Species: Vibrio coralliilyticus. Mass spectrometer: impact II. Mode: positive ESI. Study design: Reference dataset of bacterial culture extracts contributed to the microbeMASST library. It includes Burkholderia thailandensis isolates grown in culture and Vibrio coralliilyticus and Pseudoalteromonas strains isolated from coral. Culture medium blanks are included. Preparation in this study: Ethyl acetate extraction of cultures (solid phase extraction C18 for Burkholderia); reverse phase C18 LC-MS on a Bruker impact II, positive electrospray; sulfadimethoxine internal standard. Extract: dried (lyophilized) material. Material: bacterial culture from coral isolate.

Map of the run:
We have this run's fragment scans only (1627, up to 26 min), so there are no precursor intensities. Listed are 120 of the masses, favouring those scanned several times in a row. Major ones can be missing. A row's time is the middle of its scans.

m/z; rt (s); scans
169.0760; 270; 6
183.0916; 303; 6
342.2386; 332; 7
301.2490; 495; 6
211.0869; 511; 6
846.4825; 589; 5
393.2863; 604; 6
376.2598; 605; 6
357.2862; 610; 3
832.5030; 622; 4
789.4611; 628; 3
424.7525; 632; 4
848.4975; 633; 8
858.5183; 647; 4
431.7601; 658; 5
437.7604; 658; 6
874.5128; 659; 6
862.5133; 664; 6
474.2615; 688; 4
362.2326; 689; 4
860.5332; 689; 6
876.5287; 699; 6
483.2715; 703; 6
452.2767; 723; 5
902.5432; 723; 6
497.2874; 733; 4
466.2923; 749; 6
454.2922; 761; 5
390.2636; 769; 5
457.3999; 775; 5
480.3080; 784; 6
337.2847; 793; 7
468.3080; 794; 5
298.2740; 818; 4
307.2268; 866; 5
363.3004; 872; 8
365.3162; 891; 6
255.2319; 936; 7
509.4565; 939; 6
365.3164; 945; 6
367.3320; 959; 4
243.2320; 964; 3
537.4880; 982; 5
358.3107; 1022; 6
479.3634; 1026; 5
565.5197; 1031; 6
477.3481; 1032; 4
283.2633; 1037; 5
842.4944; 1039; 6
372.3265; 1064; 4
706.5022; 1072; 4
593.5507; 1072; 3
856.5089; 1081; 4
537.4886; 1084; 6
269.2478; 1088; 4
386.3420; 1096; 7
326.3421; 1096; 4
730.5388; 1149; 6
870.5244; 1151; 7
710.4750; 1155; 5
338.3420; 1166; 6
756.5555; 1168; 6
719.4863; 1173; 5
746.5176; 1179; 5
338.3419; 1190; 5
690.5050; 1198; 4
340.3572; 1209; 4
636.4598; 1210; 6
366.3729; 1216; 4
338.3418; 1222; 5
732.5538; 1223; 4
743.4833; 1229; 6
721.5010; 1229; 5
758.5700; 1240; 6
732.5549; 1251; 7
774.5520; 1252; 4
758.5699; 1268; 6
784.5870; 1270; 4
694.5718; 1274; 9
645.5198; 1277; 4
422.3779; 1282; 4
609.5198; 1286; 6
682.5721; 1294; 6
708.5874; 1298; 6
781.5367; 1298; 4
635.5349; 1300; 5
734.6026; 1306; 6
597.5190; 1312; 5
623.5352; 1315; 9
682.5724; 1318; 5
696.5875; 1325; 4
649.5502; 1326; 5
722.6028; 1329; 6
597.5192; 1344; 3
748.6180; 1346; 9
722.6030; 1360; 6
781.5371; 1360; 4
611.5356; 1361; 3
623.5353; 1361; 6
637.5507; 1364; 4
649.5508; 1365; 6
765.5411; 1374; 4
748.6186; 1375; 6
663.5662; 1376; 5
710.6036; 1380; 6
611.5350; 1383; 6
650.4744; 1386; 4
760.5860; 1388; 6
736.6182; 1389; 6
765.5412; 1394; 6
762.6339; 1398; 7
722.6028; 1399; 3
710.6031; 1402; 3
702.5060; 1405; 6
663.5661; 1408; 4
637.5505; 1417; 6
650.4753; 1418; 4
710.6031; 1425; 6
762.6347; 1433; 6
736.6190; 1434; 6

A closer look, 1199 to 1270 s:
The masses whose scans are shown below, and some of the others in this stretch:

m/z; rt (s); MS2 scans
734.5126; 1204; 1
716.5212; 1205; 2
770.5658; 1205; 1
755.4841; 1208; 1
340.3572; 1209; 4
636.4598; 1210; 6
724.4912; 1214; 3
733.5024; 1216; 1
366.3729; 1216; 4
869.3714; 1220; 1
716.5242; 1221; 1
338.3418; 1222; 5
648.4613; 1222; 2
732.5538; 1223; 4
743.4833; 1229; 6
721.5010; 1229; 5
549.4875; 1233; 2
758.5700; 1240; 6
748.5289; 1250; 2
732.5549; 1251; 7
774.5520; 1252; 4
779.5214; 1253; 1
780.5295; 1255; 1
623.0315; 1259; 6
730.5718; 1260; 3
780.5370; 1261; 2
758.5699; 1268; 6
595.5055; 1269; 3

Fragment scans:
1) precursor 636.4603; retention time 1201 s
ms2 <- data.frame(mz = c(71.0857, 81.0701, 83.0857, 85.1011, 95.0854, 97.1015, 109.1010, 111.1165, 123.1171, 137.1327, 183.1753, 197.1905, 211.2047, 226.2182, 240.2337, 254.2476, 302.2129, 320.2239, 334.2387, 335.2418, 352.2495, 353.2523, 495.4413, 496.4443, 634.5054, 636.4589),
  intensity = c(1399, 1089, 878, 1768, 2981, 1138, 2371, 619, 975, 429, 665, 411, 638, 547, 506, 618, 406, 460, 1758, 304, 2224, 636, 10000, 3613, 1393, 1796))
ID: Level 3: PE 28:0 | C33H66NO8P | [M+H]+.
Assigned peaks:
- 71.0857: C5H11+
- 81.0701: C6H9+
- 83.0857: C6H11+
- 85.1011: C6H13+
- 95.0854: C7H11+
- 97.1015: C7H13+
- 109.1010: C8H13+
- 111.1165: C8H15+
- 123.1171: C9H15+
- 137.1327: C10H17+
- 183.1753: C12H23O+
- 197.1905: C13H25O+
- 211.2047: C14H27O+
- 254.2476: C16H32NO+
- 302.2129: C19H28NO2+
- 334.2387: C20H32NO3+
- 495.4413: C31H59O4+ (loss of C2H8NO4P)
- 636.4589: precursor

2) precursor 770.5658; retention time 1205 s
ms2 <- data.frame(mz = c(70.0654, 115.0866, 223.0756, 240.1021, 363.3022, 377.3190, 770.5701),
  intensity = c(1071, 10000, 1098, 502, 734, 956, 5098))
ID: By mass alone: 115.0866 C5H11N2O+, 70.0654 C4H8N+. No formula scored well. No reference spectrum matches.

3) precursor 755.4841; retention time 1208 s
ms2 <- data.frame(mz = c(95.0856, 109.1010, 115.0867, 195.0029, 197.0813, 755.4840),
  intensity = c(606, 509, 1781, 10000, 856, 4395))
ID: Likely formula C39H73O10P ([M+Na]+, ion C39H73NaO10P+).
Assigned peaks:
- 95.0856: C7H11+
- 109.1010: C8H13+
- 195.0029: C3H9NaO6P+
- 197.0813: C10H13O4+
- 755.4840: precursor

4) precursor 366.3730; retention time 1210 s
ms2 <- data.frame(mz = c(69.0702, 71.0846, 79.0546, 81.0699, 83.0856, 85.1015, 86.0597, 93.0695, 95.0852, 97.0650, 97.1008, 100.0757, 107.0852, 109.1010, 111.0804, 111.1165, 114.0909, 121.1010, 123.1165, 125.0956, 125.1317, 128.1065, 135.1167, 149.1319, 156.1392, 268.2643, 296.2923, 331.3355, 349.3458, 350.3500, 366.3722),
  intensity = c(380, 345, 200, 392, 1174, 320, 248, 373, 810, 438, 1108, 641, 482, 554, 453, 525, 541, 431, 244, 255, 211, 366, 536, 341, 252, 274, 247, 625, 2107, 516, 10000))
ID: Likely formula C24H47NO ([M+H]+, ion C24H48NO+).
Assigned peaks:
- 69.0702: C5H9+
- 71.0846: C5H11+
- 79.0546: C6H7+
- 81.0699: C6H9+
- 83.0856: C6H11+
- 85.1015: C6H13+
- 86.0597: C4H8NO+
- 93.0695: C7H9+
- 95.0852: C7H11+
- 97.0650: C6H9O+
- 97.1008: C7H13+
- 100.0757: C5H10NO+
- 107.0852: C8H11+
- 109.1010: C8H13+
- 111.0804: C7H11O+
- 111.1165: C8H15+
- 114.0909: C6H12NO+
- 121.1010: C9H13+
- 123.1165: C9H15+
- 125.0956: C8H13O+
- 125.1317: C9H17+
- 128.1065: C7H14NO+
- 135.1167: C10H15+
- 149.1319: C11H17+
- 156.1392: C9H18NO+
- 268.2643: C17H34NO+ (loss of C7H14)
- 331.3355: C24H43+ (loss of H2O + NH3)
- 349.3458: C24H45O+ (loss of NH3)
- 366.3722: precursor

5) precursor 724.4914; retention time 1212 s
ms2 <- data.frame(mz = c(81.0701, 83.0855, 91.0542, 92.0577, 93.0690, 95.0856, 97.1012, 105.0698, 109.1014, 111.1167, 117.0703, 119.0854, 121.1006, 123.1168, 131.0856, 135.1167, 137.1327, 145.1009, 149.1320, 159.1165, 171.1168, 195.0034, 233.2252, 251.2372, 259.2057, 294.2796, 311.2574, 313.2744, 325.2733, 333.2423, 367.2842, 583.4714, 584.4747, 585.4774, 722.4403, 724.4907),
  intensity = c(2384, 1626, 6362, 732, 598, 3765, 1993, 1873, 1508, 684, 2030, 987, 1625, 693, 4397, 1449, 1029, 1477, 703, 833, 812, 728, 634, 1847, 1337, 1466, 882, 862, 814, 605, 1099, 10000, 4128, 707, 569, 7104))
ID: Lipid: PE 35:5 (C40H70NO8P, [M+H]+).
Assigned peaks:
- 81.0701: C6H9+
- 83.0855: C6H11+
- 91.0542: C7H7+
- 93.0690: C7H9+
- 95.0856: C7H11+
- 97.1012: C7H13+
- 105.0698: C8H9+
- 109.1014: C8H13+
- 111.1167: C8H15+
- 117.0703: C9H9+
- 119.0854: C9H11+
- 121.1006: C9H13+
- 123.1168: C9H15+
- 131.0856: C10H11+
- 135.1167: C10H15+
- 137.1327: C10H17+
- 145.1009: C11H13+
- 149.1320: C11H17+
- 159.1165: C12H15+
- 171.1168: C13H15+
- 251.2372: C17H31O+
- 259.2057: C18H27O+
- 294.2796: C19H36NO+
- 311.2574: C19H35O3+
- 313.2744: C19H37O3+
- 325.2733: C20H37O3+
- 333.2423: C21H33O3+
- 367.2842: C22H39O4+
- 583.4714: C38H63O4+ (loss of C2H8NO4P)
- 724.4907: precursor

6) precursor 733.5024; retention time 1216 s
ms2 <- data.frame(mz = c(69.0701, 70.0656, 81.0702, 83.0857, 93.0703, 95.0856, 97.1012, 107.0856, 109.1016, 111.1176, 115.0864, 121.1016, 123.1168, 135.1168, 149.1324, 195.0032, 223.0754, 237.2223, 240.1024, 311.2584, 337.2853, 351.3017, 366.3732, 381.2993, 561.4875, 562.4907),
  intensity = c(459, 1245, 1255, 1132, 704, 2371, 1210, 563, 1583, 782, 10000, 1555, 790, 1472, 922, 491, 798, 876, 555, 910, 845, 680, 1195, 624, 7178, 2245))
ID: By mass alone: 149.1324 C11H17+, 135.1168 C10H15+, 123.1168 C9H15+, 121.1016 C9H13+, 115.0864 C5H11N2O+, 111.1176 C8H15+, 109.1016 C8H13+, 107.0856 C8H11+, 97.1012 C7H13+, 95.0856 C7H11+, 93.0703 C7H9+, 83.0857 C6H11+, 81.0702 C6H9+, 70.0656 C4H8N+. No formula scored well. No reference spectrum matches.

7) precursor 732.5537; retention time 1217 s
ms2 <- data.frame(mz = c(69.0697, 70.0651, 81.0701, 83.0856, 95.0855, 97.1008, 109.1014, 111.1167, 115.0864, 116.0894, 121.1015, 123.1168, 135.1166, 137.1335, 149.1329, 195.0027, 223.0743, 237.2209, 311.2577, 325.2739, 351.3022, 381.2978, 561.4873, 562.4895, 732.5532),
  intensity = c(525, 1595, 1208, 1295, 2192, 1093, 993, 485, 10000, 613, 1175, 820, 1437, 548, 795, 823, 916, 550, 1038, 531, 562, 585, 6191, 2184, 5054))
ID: By mass alone: 149.1329 C11H17+, 135.1166 C10H15+, 123.1168 C9H15+, 121.1015 C9H13+, 115.0864 C5H11N2O+, 109.1014 C8H13+, 97.1008 C7H13+, 95.0855 C7H11+, 83.0856 C6H11+, 81.0701 C6H9+, 70.0651 C4H8N+, 69.0697 C5H9+. Commonly read as 70.0651 (proline immonium), though other structures fit. No formula scored well. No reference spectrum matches.

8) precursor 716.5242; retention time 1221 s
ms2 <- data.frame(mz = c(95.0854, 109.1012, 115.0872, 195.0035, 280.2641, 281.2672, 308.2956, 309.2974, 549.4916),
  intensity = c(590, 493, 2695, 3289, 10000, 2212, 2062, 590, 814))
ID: Best ion formula, uncertain: C39H75NO8P+.
Ranked candidates for C39H74NO8P [M+H]+:
- CCCCCCC=CCCCCCCCC(=O)NCCOP(=O)(O)OCC(O)COC(=O)CCCCCCCC=CCCCCCCCC (8%)
- CCCCCCC=CCCCCCCCC(=O)OCC(O)COP(=O)(O)OCCNC(=O)CCCCCCCC=CCCCCCCCC (3%)
- not listed (89%)
Assigned peaks:
- 95.0854: C7H11+
- 109.1012: C8H13+
- 280.2641: C18H34NO+
- 308.2956: C20H38NO+

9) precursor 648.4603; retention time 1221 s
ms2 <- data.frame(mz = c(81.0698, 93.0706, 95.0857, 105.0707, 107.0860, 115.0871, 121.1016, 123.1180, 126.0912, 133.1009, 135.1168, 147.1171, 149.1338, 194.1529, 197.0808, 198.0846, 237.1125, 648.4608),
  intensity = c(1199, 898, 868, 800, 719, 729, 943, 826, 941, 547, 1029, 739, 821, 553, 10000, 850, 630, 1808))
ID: By mass alone: 147.1171 C11H15+, 135.1168 C10H15+, 133.1009 C10H13+, 126.0912 C7H12NO+, 121.1016 C9H13+, 115.0871 C5H11N2O+, 107.0860 C8H11+, 95.0857 C7H11+, 81.0698 C6H9+. No formula scored well. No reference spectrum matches.

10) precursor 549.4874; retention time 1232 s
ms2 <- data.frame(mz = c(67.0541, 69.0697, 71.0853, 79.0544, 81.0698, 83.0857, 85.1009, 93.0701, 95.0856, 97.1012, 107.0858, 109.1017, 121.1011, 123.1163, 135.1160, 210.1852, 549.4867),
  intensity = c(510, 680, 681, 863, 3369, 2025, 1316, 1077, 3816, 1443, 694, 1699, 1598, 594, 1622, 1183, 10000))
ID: Best ion formula, uncertain: C35H65O4+.
Assigned peaks:
- 67.0541: C5H7+
- 69.0697: C5H9+
- 71.0853: C5H11+
- 79.0544: C6H7+
- 81.0698: C6H9+
- 83.0857: C6H11+
- 85.1009: C6H13+
- 93.0701: C7H9+
- 95.0856: C7H11+
- 97.1012: C7H13+
- 107.0858: C8H11+
- 109.1017: C8H13+
- 121.1011: C9H13+
- 123.1163: C9H15+
- 135.1160: C10H15+
- 549.4867: precursor

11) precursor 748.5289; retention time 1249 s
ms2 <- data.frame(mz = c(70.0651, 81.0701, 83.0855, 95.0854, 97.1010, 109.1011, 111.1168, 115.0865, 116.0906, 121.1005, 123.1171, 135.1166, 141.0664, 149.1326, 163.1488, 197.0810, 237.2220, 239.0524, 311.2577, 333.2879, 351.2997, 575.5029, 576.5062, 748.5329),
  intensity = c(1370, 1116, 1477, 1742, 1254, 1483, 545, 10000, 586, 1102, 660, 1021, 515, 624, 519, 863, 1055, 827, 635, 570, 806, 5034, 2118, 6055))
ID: By mass alone: 163.1488 C12H19+, 149.1326 C11H17+, 141.0664 C6H9N2O2+, 135.1166 C10H15+, 123.1171 C9H15+, 121.1005 C9H13+, 115.0865 C5H11N2O+, 111.1168 C8H15+, 109.1011 C8H13+, 97.1010 C7H13+, 95.0854 C7H11+, 83.0855 C6H11+, 81.0701 C6H9+, 70.0651 C4H8N+. No formula scored well. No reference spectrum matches.

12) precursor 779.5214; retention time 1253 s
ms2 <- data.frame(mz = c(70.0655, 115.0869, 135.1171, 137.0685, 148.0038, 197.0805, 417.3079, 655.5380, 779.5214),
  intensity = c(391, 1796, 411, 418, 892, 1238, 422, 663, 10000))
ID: By mass alone: 135.1171 C10H15+, 115.0869 C5H11N2O+, 70.0655 C4H8N+. Commonly read as 70.0655 (proline immonium), though other structures fit. No formula scored well. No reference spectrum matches.

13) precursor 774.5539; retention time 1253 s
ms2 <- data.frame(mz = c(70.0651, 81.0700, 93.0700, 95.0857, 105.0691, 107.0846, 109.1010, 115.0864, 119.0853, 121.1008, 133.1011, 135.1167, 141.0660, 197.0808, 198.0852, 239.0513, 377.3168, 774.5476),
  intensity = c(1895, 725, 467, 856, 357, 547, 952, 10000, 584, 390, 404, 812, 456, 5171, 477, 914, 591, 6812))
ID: By mass alone: 135.1167 C10H15+, 119.0853 C9H11+, 115.0864 C5H11N2O+, 109.1010 C8H13+, 95.0857 C7H11+, 81.0700 C6H9+, 70.0651 C4H8N+. Commonly read as 70.0651 (proline immonium), though other structures fit. No formula scored well. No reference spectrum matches.

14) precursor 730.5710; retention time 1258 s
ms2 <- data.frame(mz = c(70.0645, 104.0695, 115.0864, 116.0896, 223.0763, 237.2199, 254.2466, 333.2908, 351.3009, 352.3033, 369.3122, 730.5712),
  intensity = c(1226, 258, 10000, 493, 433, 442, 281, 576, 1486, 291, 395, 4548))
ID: By mass alone: 115.0864 C5H11N2O+, 70.0645 C4H8N+. No formula scored well. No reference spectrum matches.

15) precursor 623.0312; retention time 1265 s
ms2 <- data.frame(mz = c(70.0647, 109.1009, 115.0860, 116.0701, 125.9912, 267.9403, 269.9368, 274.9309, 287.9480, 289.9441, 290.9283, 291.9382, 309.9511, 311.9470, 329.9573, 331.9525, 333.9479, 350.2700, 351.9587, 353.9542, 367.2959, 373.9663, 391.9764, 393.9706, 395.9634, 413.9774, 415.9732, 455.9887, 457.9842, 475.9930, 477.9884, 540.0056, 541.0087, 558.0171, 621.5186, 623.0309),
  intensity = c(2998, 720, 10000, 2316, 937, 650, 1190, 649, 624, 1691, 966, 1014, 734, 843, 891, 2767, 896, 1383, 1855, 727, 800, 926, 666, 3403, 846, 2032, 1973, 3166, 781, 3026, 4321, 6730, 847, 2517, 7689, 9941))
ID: By mass alone: 116.0701 C5H10NO2+, 115.0860 C5H11N2O+, 109.1009 C8H13+, 70.0647 C4H8N+. Commonly read as 70.0647 (proline immonium), though other structures fit. No formula scored well. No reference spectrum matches.

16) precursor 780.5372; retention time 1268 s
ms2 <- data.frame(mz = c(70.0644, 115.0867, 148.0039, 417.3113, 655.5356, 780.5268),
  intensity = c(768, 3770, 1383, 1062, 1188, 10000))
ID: By mass alone: 115.0867 C5H11N2O+, 70.0644 C4H8N+. Commonly read as 70.0644 (proline immonium), though other structures fit. No formula scored well. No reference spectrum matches.

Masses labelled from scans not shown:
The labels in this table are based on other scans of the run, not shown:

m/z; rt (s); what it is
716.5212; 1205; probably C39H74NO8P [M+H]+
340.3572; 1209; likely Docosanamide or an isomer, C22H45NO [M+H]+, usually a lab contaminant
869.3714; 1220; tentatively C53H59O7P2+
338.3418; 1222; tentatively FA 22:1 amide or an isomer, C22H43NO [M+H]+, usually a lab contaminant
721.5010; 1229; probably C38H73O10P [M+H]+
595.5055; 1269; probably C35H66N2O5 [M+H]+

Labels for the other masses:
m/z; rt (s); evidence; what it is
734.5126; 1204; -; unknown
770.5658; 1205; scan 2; unknown
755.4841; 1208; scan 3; probably C39H73O10P [M+Na]+
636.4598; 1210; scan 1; PE 28:0, C33H66NO8P [M+H]+
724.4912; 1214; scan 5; PE 35:5, C40H70NO8P [M+H]+
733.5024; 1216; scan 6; unknown
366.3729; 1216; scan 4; probably C24H47NO [M+H]+
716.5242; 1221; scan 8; tentatively C39H75NO8P+
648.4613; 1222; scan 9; unknown
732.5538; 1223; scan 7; unknown
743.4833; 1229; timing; probably [M+Na]+ of the molecule that gives 721.5010 (C38H73O10P)
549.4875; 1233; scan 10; tentatively C35H65O4+
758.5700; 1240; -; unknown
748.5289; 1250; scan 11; unknown
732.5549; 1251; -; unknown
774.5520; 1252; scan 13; unknown
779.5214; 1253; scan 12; unknown
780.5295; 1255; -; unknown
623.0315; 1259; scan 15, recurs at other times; unknown (perhaps background, or a peak's tail)
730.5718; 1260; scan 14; unknown
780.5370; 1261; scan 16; unknown
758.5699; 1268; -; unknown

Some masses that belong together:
- At 1229 s, 2 masses probably come from one molecule, C38H73O10P: 721.5010 [M+H]+ and 743.4833 [M+Na]+.